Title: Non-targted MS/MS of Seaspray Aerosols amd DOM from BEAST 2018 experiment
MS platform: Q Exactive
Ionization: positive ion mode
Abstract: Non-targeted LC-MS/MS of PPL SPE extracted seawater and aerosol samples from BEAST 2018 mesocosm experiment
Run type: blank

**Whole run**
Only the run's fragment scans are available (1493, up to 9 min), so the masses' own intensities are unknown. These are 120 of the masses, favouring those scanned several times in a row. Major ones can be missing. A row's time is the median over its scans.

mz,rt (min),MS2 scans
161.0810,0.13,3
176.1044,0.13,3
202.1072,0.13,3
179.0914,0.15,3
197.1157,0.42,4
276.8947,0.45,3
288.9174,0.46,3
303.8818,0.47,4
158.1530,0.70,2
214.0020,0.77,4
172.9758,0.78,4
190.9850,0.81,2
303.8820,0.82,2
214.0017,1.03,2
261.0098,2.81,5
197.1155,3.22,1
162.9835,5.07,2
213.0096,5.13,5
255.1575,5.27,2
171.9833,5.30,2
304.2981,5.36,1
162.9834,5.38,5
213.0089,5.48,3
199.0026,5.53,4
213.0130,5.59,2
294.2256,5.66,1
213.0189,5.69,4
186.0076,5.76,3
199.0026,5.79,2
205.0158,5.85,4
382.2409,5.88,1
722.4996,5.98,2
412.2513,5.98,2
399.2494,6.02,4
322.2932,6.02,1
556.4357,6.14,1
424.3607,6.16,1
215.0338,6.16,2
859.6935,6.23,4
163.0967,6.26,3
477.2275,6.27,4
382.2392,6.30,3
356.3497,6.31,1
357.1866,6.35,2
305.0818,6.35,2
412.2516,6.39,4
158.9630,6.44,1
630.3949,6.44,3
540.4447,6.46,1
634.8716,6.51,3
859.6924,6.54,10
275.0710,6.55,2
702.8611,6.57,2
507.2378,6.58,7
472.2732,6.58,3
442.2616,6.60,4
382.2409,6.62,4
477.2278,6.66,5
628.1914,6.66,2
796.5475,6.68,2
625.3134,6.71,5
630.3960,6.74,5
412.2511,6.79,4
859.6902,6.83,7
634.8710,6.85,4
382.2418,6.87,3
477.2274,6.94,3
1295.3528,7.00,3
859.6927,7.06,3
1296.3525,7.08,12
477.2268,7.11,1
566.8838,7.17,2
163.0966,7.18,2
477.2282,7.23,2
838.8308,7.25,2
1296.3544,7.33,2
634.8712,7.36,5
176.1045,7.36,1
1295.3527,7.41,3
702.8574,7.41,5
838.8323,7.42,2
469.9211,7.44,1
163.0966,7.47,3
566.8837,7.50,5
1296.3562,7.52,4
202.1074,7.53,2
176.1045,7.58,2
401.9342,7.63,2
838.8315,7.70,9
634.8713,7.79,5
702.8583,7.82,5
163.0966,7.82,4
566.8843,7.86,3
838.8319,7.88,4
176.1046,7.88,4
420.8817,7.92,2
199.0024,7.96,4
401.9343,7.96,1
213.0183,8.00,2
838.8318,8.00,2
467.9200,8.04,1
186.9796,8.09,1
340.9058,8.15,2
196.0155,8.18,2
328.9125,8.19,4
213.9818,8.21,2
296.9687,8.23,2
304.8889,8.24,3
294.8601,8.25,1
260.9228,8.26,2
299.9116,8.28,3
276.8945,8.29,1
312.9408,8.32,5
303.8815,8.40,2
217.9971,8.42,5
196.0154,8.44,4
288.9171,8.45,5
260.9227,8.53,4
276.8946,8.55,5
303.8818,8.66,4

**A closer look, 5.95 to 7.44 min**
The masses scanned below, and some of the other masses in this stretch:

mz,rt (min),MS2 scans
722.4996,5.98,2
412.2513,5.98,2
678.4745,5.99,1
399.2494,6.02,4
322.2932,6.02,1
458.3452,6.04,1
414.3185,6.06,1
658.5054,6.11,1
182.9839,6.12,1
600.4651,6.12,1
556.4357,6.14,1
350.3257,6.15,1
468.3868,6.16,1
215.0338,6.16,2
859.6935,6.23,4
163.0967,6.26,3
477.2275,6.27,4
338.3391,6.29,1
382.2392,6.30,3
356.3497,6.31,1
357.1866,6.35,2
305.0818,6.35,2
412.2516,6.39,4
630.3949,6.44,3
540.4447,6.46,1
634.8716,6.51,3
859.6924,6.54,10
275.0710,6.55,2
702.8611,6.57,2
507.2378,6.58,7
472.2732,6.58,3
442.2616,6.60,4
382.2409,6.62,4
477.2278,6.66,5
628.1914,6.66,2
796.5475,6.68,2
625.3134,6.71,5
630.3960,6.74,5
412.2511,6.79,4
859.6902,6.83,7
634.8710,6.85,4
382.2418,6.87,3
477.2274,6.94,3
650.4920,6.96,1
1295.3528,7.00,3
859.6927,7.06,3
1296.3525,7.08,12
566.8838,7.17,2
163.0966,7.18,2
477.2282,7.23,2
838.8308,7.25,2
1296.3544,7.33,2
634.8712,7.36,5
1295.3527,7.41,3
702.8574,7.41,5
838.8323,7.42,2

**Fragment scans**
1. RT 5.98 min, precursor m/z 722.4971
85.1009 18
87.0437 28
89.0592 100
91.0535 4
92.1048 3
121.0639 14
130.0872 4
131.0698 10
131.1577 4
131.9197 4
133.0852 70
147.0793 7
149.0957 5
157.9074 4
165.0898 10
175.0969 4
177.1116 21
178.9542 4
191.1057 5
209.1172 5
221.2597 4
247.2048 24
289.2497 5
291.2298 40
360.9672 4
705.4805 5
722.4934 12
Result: [M+NH4]+ of C37H68O12; a weak lead is CCCCCCCCCc1ccc(OCCOCCOCCOCCOCCOCCOCCOCCOCCOCCOCCO)cc1 or something close to it. Likely class: Phenol ethers.
Possible structures for C37H68O12 [M+NH4]+ (probability):
- CCCCCCCCCc1ccc(OCCOCCOCCOCCOCCOCCOCCOCCOCCOCCOCCO)cc1: 37%
- CCCCCCC(C)(C)c1ccc(OCCOCCOCCOCCOCCOCCOCCOCCOCCOCCOCCO)cc1: 11%
- CCC(C)CCC(CC)c1ccc(OCCOCCOCCOCCOCCOCCOCCOCCOCCOCCOCCO)cc1: 6%
- not listed: 46%
Annotated peaks:
- 722.4934: C37H72NO12+ (precursor)
- 291.2298: C19H31O2+
- 289.2497: C20H33O+
- 247.2048: C17H27O+
- 209.1172: C12H17O3+
- 191.1057: C12H15O2+
- 177.1116: C8H17O4+
- 165.0898: C10H13O2+
- 149.0957: C10H13O+
- 147.0793: C10H11O+
- 133.0852: C6H13O3+
- 131.0698: C6H11O3+
- 121.0639: C8H9O+
- 89.0592: C4H9O2+
- 87.0437: C4H7O2+
- 85.1009: C6H13+

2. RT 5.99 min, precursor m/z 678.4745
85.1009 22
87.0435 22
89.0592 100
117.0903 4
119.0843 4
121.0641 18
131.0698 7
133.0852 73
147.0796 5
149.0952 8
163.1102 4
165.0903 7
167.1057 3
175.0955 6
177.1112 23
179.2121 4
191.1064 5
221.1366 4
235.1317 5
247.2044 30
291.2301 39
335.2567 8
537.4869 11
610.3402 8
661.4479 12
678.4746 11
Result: [M+NH4]+ of C35H64O11; a weak lead is CCCCCCCCCc1ccc(OCCOCCOCCOCCOCCOCCOCCOCCOCCOCCO)cc1 or something close to it. Likely class: Phenol ethers.
Possible structures for C35H64O11 [M+NH4]+ (probability):
- CCCCCCCCCc1ccc(OCCOCCOCCOCCOCCOCCOCCOCCOCCOCCO)cc1: 18%
- CCCCCCC(C)(C)c1ccc(OCCOCCOCCOCCOCCOCCOCCOCCOCCOCCO)cc1: 14%
- CC(C)CC(C)CC(C)c1ccc(OCCOCCOCCOCCOCCOCCOCCOCCOCCOCCO)cc1: 6%
- not listed: 62%
Annotated peaks:
- 678.4746: C35H68NO11+ (precursor)
- 661.4479: C35H65O11+ loss of NH3
- 537.4869: C34H65O4+
- 335.2567: C21H35O3+
- 291.2301: C19H31O2+
- 247.2044: C17H27O+
- 235.1317: C14H19O3+
- 191.1064: C12H15O2+
- 177.1112: C8H17O4+
- 175.0955: C8H15O4+
- 165.0903: C10H13O2+
- 149.0952: C10H13O+
- 147.0796: C10H11O+
- 133.0852: C6H13O3+
- 131.0698: C6H11O3+
- 121.0641: C8H9O+
- 117.0903: C6H13O2+
- 89.0592: C4H9O2+
- 87.0435: C4H7O2+
- 85.1009: C6H13+

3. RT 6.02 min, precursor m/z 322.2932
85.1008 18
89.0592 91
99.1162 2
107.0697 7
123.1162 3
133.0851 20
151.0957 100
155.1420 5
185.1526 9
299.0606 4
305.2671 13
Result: [M+NH4]+ of C17H36O4; a weak lead is 2-[2-(2-undecoxyethoxy)ethoxy]ethanol, CCCCCCCCCCCOCCOCCOCCO or something close to it. Likely class: Organooxygen compounds.
Annotated peaks:
- 305.2671: C17H37O4+ loss of NH3
- 155.1420: C10H19O+
- 151.0957: C6H15O4+
- 107.0697: C4H11O3+
- 85.1008: C6H13+

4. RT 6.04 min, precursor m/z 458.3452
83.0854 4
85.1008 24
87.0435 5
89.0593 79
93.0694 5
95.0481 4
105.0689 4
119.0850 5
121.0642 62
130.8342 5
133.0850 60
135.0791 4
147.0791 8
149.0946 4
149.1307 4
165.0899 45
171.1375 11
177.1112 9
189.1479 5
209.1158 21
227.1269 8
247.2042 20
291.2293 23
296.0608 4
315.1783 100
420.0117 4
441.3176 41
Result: Ion C25H48NO6+, likely [M+NH4]+ of C25H44O6; structure open. Likely class: Benzene and substituted derivatives.
Possible structures for C25H44O6 [M+NH4]+ (probability):
- CCCCCCC(C)(C)c1ccc(OCCOCCOCCOCCOCCO)cc1: 28%
- CCCCCCCCCc1ccc(OCCOCCOCCOCCOCCO)cc1: 14%
- not listed: 58%
Annotated peaks:
- 441.3176: C25H45O6+ loss of NH3
- 315.1783: C16H27O6+
- 247.2042: C17H27O+
- 227.1269: C12H19O4+
- 209.1158: C12H17O3+
- 189.1479: C10H21O3+
- 171.1375: C10H19O2+
- 165.0899: C10H13O2+
- 149.1307: C11H17+
- 149.0946: C10H13O+
- 147.0791: C10H11O+
- 121.0642: C8H9O+
- 119.0850: C9H11+
- 93.0694: C7H9+
- 87.0435: C4H7O2+
- 85.1008: C6H13+

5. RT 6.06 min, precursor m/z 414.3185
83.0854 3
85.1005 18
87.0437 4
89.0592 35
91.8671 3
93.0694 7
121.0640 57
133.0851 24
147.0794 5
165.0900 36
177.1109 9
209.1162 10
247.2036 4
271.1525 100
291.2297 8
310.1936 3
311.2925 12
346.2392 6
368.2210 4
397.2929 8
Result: Ion C23H44NO5+, likely [M+NH4]+ of C23H40O5; structure open.
Annotated peaks:
- 397.2929: C23H41O5+ loss of NH3
- 311.2925: C20H39O2+
- 271.1525: C14H23O5+
- 209.1162: C12H17O3+
- 165.0900: C10H13O2+
- 147.0794: C10H11O+
- 121.0640: C8H9O+
- 93.0694: C7H9+
- 85.1005: C6H13+

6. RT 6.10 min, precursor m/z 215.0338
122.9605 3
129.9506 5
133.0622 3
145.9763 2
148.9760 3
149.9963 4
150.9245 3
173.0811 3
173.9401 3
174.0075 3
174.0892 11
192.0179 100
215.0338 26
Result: Likely iron adduct ion: FeC6H13N3O2+.

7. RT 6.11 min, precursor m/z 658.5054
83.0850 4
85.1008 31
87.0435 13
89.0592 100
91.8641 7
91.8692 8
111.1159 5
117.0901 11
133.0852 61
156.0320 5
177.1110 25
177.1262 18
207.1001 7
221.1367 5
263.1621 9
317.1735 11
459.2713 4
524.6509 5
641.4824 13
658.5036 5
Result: [M+NH4]+ of C33H68O11; a weak lead is C13-Alcohol-10-ethoxylate, CCCCCCCCCCCCCOCCOCCOCCOCCOCCOCCOCCOCCOCCOCCO or something close to it. Likely class: Organooxygen compounds.
Possible structures for C33H68O11 [M+NH4]+ (probability):
- C13-Alcohol-10-ethoxylate, CCCCCCCCCCCCCOCCOCCOCCOCCOCCOCCOCCOCCOCCOCCO: 41%
- CC(C)CCCCCCCCCCOCCOCCOCCOCCOCCOCCOCCOCCOCCOCCO: 5%
- not listed: 54%
Annotated peaks:
- 658.5036: C33H72NO11+ (precursor)
- 641.4824: C33H69O11+ loss of NH3
- 317.1735: C19H25O4+
- 263.1621: C16H23O3+
- 221.1367: C10H21O5+
- 207.1001: C12H15O3+
- 177.1262: C12H17O+
- 177.1110: C8H17O4+
- 133.0852: C6H13O3+
- 117.0901: C6H13O2+
- 111.1159: C8H15+
- 89.0592: C4H9O2+
- 87.0435: C4H7O2+
- 85.1008: C6H13+
- 83.0850: C6H11+

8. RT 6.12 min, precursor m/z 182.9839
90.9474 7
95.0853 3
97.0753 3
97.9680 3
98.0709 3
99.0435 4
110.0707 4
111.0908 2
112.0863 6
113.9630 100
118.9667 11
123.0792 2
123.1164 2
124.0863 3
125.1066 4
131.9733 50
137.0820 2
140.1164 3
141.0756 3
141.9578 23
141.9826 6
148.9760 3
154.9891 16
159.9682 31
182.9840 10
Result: Likely inorganic or metal-containing ion. This scan alone may not settle the call.

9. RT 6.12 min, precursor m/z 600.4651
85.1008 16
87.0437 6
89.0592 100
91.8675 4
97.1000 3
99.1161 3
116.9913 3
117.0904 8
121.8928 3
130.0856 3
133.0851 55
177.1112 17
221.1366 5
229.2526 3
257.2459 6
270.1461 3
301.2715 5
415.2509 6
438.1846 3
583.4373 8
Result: C30H62O10, [M+NH4]+: Polidocanol or an isomer (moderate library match). O(CCOCCOCCO)CCOCCOCCOCCOCCOCCOCCCCCCCCCCCC Branching and double-bond position are not determined by this spectrum. Belongs to Organic oxygen compounds / Organooxygen compounds.
Annotated peaks:
- 583.4373: C30H63O10+ loss of NH3
- 301.2715: C18H37O3+
- 257.2459: C16H33O2+
- 177.1112: C8H17O4+
- 133.0851: C6H13O3+
- 117.0904: C6H13O2+
- 89.0592: C4H9O2+
- 85.1008: C6H13+

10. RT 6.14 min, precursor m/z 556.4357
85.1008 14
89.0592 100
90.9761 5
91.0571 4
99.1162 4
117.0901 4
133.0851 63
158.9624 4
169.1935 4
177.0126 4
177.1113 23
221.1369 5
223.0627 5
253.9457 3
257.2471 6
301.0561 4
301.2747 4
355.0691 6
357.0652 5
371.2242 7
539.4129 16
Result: [M+NH4]+ of C28H58O9; a weak lead is Octaethylene glycol monododecyl ether, CCCCCCCCCCCCOCCOCCOCCOCCOCCOCCOCCOCCO or something close to it. Likely class: Organooxygen compounds.
Annotated peaks:
- 539.4129: C28H59O9+ loss of NH3
- 371.2242: C16H35O9+
- 257.2471: C16H33O2+
- 221.1369: C10H21O5+
- 177.1113: C8H17O4+
- 133.0851: C6H13O3+
- 117.0901: C6H13O2+
- 99.1162: C7H15+
- 89.0592: C4H9O2+
- 85.1008: C6H13+

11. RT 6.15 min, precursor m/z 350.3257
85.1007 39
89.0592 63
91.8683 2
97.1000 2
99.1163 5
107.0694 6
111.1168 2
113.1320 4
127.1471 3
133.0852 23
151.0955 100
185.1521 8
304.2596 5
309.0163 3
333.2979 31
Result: [M+NH4]+ of C19H40O4; a weak lead is 2-[2-(2-tridecoxyethoxy)ethoxy]ethanol, CCCCCCCCCCCCCOCCOCCOCCO or something close to it. Likely class: Organooxygen compounds.
Annotated peaks:
- 333.2979: C19H41O4+ loss of NH3
- 185.1521: C11H21O2+
- 151.0955: C6H15O4+
- 107.0694: C4H11O3+
- 99.1163: C7H15+
- 85.1007: C6H13+

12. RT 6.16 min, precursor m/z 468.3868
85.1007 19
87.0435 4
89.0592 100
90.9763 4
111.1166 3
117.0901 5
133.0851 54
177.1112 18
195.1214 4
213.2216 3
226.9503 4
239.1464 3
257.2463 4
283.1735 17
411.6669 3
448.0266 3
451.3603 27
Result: Ion C24H54NO7+, likely [M+NH4]+ of C24H50O7; structure open. Likely class: Organooxygen compounds.
Possible structures for C24H50O7 [M+NH4]+ (probability):
- Hexaethylene glycol monododecyl ether, CCCCCCCCCCCCOCCOCCOCCOCCOCCOCCO: 38%
- CCCCCCCCCCC(C)OCCOCCOCCOCCOCCOCCO (in silico): 5%
- not listed: 57%
Annotated peaks:
- 451.3603: C24H51O7+ loss of NH3
- 283.1735: C12H27O7+
- 117.0901: C6H13O2+
- 87.0435: C4H7O2+
- 85.1007: C6H13+

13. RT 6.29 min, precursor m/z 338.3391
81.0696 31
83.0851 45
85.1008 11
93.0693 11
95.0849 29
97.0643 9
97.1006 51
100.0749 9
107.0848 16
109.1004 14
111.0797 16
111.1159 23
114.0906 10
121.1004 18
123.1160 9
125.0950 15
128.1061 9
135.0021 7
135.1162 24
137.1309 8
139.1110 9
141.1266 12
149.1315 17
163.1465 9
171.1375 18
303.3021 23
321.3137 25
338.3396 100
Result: Ion formula C22H44NO+; adduct and structure open. Likely class: Fatty Acyls.
Annotated peaks:
- 338.3396: C22H44NO+ (precursor)
- 321.3137: C22H41O+ loss of NH3
- 303.3021: C22H39+ loss of H2O + NH3
- 163.1465: C12H19+
- 149.1315: C11H17+
- 141.1266: C9H17O+
- 139.1110: C9H15O+
- 137.1309: C10H17+
- 135.1162: C10H15+
- 128.1061: C7H14NO+
- 125.0950: C8H13O+
- 123.1160: C9H15+
- 121.1004: C9H13+
- 114.0906: C6H12NO+
- 111.1159: C8H15+
- 111.0797: C7H11O+
- 109.1004: C8H13+
- 107.0848: C8H11+
- 100.0749: C5H10NO+
- 97.1006: C7H13+
- 97.0643: C6H9O+
- 95.0849: C7H11+
- 93.0693: C7H9+
- 85.1008: C6H13+
- 83.0851: C6H11+
- 81.0696: C6H9+

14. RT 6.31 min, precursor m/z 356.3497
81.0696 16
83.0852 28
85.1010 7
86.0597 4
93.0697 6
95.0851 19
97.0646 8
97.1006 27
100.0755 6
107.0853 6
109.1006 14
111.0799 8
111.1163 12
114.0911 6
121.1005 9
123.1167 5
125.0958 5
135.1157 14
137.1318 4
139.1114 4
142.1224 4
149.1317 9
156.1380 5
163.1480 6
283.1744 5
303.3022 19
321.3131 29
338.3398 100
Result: Ion formula C22H46NO2+; adduct and structure open.
Annotated peaks:
- 338.3398: C22H44NO+ loss of H2O
- 321.3131: C22H41O+ loss of H2O + NH3
- 303.3022: C22H39+ loss of 2 H2O + NH3
- 163.1480: C12H19+
- 156.1380: C9H18NO+
- 149.1317: C11H17+
- 142.1224: C8H16NO+
- 139.1114: C9H15O+
- 137.1318: C10H17+
- 135.1157: C10H15+
- 125.0958: C8H13O+
- 123.1167: C9H15+
- 121.1005: C9H13+
- 114.0911: C6H12NO+
- 111.1163: C8H15+
- 111.0799: C7H11O+
- 109.1006: C8H13+
- 107.0853: C8H11+
- 100.0755: C5H10NO+
- 97.1006: C7H13+
- 97.0646: C6H9O+
- 95.0851: C7H11+
- 93.0697: C7H9+
- 85.1010: C6H13+
- 83.0852: C6H11+
- 81.0696: C6H9+

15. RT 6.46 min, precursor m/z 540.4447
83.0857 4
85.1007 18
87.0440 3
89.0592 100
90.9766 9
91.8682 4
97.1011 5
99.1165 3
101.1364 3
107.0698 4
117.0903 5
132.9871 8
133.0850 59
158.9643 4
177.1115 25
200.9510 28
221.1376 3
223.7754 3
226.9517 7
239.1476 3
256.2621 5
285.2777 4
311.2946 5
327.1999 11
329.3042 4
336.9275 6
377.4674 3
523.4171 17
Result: Mass differences fit NH3 to 523.4171.

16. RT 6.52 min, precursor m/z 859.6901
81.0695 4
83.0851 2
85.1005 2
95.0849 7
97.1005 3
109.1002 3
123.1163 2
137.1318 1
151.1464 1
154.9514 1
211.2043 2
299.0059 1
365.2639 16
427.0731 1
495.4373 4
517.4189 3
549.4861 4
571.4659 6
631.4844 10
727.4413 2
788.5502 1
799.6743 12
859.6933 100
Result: Ion C51H96NaO8+, likely [M+Na]+ of C51H96O8; structure open. Likely class: Glycerolipids.
Possible structures for C51H96O8 [M+Na]+ (probability):
- CCCCCCCCCCCCCC(=O)OCC(COC(=O)CCCCCCCC(CCCCCCCCC)OC(C)=O)OC(=O)CCCCCCCCCCCCC (in silico): 17%
- CCCCCCCCCCCCCC(=O)OCC(COC(=O)CCCCCCCCC(CCCCCCCC)OC(C)=O)OC(=O)CCCCCCCCCCCCC (in silico): 4%
- CCCCCCCCCCCCCC(=O)OCC(COC(=O)CCCCCCCCCCC(CCCCCC)OC(C)=O)OC(=O)CCCCCCCCCCCCC (in silico): 3%
- not listed: 76%
Annotated peaks:
- 859.6933: C51H96NaO8+ (precursor)
- 799.6743: C49H92NaO6+ loss of C2H4O2
- 631.4844: C37H68NaO6+
- 571.4659: C35H64NaO4+
- 549.4861: C35H65O4+
- 211.2043: C14H27O+
- 151.1464: C11H19+
- 137.1318: C10H17+
- 123.1163: C9H15+
- 109.1002: C8H13+
- 97.1005: C7H13+
- 95.0849: C7H11+
- 85.1005: C6H13+
- 83.0851: C6H11+
- 81.0695: C6H9+

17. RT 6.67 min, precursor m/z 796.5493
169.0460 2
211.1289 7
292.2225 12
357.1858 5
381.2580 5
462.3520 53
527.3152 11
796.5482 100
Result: [M+Na]+ of C42H79NO11; a weak lead is Rhizoleucinoside, CCCCCCCC(CC(=O)NC(CO)CC(C)C)OC(=O)CC(CCCCCCC)OC(=O)CC(CCCCCCC)OC1OC(C)C(O)C(O)C1O or something close to it. Likely class: Fatty Acyls.
Annotated peaks:
- 796.5482: C42H79NNaO11+ (precursor)
- 381.2580: C20H38NaO5+
- 357.1858: C16H30NaO7+
- 292.2225: C16H31NNaO2+
- 211.1289: C10H20NaO3+

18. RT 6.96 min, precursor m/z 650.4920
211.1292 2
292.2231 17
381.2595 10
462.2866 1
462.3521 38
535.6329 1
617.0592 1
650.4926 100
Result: Ion C36H69NNaO7+, likely [M+Na]+ of C36H69NO7; structure open. Likely class: Fatty Acyls.
Annotated peaks:
- 650.4926: C36H69NNaO7+ (precursor)
- 462.3521: C26H49NNaO4+
- 292.2231: C16H31NNaO2+
- 211.1292: C10H20NaO3+

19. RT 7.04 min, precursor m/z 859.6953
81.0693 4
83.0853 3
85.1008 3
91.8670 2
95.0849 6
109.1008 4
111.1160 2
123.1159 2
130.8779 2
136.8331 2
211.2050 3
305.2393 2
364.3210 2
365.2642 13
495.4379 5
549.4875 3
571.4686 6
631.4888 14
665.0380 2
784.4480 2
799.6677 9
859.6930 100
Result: Ion C51H96NaO8+, likely [M+Na]+ of C51H96O8; structure open.
Possible structures for C51H96O8 [M+Na]+ (probability):
- CCCCCCCCCCCCCC(=O)OCC(COC(=O)CCCCCCCC(CCCCCCCCC)OC(C)=O)OC(=O)CCCCCCCCCCCCC (in silico): 17%
- CCCCCCCCCCCCCC(=O)OCC(COC(=O)CCCCCCCCC(CCCCCCCC)OC(C)=O)OC(=O)CCCCCCCCCCCCC (in silico): 4%
- CCCCCCCCCCCCCC(=O)OCC(COC(=O)CCCCCCCCCCC(CCCCCC)OC(C)=O)OC(=O)CCCCCCCCCCCCC (in silico): 3%
- not listed: 76%
Annotated peaks:
- 859.6930: C51H96NaO8+ (precursor)
- 631.4888: C37H68NaO6+
- 571.4686: C35H64NaO4+
- 549.4875: C35H65O4+
- 211.2050: C14H27O+
- 123.1159: C9H15+
- 111.1160: C8H15+
- 109.1008: C8H13+
- 95.0849: C7H11+
- 85.1008: C6H13+
- 83.0853: C6H11+
- 81.0693: C6H9+

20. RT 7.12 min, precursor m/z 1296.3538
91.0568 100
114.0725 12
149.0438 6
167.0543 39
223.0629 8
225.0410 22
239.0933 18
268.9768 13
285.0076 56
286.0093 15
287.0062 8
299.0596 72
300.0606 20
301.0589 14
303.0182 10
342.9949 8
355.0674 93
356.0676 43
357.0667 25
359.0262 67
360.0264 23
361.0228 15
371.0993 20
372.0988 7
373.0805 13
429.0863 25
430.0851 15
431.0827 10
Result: Likely siloxane background ion.

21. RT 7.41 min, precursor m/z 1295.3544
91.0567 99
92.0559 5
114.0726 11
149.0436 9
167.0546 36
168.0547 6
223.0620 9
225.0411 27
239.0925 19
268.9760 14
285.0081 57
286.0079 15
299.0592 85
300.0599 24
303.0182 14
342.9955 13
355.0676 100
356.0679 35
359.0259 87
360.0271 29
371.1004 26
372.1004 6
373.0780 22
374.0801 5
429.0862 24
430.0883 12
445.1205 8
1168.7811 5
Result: Likely siloxane background ion.

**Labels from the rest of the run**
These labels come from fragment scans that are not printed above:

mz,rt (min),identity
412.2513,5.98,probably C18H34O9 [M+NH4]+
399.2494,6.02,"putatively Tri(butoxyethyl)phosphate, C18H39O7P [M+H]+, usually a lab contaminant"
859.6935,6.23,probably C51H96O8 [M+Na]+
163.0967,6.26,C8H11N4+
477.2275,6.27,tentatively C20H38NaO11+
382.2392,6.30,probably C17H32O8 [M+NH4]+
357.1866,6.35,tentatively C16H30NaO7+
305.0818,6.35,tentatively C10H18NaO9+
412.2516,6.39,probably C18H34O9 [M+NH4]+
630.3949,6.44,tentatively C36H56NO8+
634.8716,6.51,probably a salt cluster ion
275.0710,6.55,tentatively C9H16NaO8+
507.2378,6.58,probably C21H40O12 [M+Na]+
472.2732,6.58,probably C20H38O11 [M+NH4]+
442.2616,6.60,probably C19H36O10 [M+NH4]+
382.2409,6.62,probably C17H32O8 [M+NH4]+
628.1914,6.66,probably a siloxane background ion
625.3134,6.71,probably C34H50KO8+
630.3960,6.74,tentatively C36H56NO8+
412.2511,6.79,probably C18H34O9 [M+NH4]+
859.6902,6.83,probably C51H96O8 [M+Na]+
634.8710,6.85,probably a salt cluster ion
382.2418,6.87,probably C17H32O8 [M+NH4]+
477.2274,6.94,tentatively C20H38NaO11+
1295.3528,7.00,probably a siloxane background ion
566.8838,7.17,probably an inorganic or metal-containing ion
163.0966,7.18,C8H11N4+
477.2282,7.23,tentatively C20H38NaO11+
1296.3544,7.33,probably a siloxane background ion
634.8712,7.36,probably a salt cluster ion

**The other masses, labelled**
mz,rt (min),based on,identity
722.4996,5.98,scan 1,"tentatively CCCCCCCCCc1ccc(OCCOCCOCCOCCOCCOCCOCCOCCOCCOCCOCCO)cc1 or an isomer, C37H68O12 [M+NH4]+, usually a lab contaminant"
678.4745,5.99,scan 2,"tentatively CCCCCCCCCc1ccc(OCCOCCOCCOCCOCCOCCOCCOCCOCCOCCO)cc1 or an isomer, C35H64O11 [M+NH4]+, usually a lab contaminant"
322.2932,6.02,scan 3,"tentatively 2-[2-(2-undecoxyethoxy)ethoxy]ethanol or an isomer, C17H36O4 [M+NH4]+, usually a lab contaminant"
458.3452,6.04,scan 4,probably C25H44O6 [M+NH4]+
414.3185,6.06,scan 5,probably C23H40O5 [M+NH4]+
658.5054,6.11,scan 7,"tentatively C13-Alcohol-10-ethoxylate or an isomer, C33H68O11 [M+NH4]+, usually a lab contaminant"
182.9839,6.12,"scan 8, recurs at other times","probably an inorganic or metal-containing ion (perhaps background, or a peak's tail)"
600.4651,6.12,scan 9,"tentatively Polidocanol or an isomer, C30H62O10 [M+NH4]+, usually a lab contaminant"
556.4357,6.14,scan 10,"tentatively Octaethylene glycol monododecyl ether or an isomer, C28H58O9 [M+NH4]+, usually a lab contaminant"
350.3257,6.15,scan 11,"tentatively 2-[2-(2-tridecoxyethoxy)ethoxy]ethanol or an isomer, C19H40O4 [M+NH4]+, usually a lab contaminant"
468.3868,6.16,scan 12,probably C24H50O7 [M+NH4]+
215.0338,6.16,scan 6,probably an iron adduct ion
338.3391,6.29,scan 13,C22H44NO+
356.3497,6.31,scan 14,C22H46NO2+
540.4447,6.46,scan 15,unassigned
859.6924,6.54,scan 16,probably C51H96O8 [M+Na]+
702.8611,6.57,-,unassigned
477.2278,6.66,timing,probably [M+Na]+ of the molecule that gives 472.2732 (C20H38O11)
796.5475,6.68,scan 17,"tentatively Rhizoleucinoside or an isomer, C42H79NO11 [M+Na]+"
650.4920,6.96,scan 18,probably C36H69NO7 [M+Na]+
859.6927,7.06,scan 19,probably C51H96O8 [M+Na]+
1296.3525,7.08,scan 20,probably a siloxane background ion
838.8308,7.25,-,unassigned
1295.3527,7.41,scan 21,probably a siloxane background ion
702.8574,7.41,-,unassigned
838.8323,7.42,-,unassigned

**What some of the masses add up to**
- At 6.58 min, 2 masses probably come from one molecule, C20H38O11: 472.2732 [M+NH4]+ and 477.2278 [M+Na]+.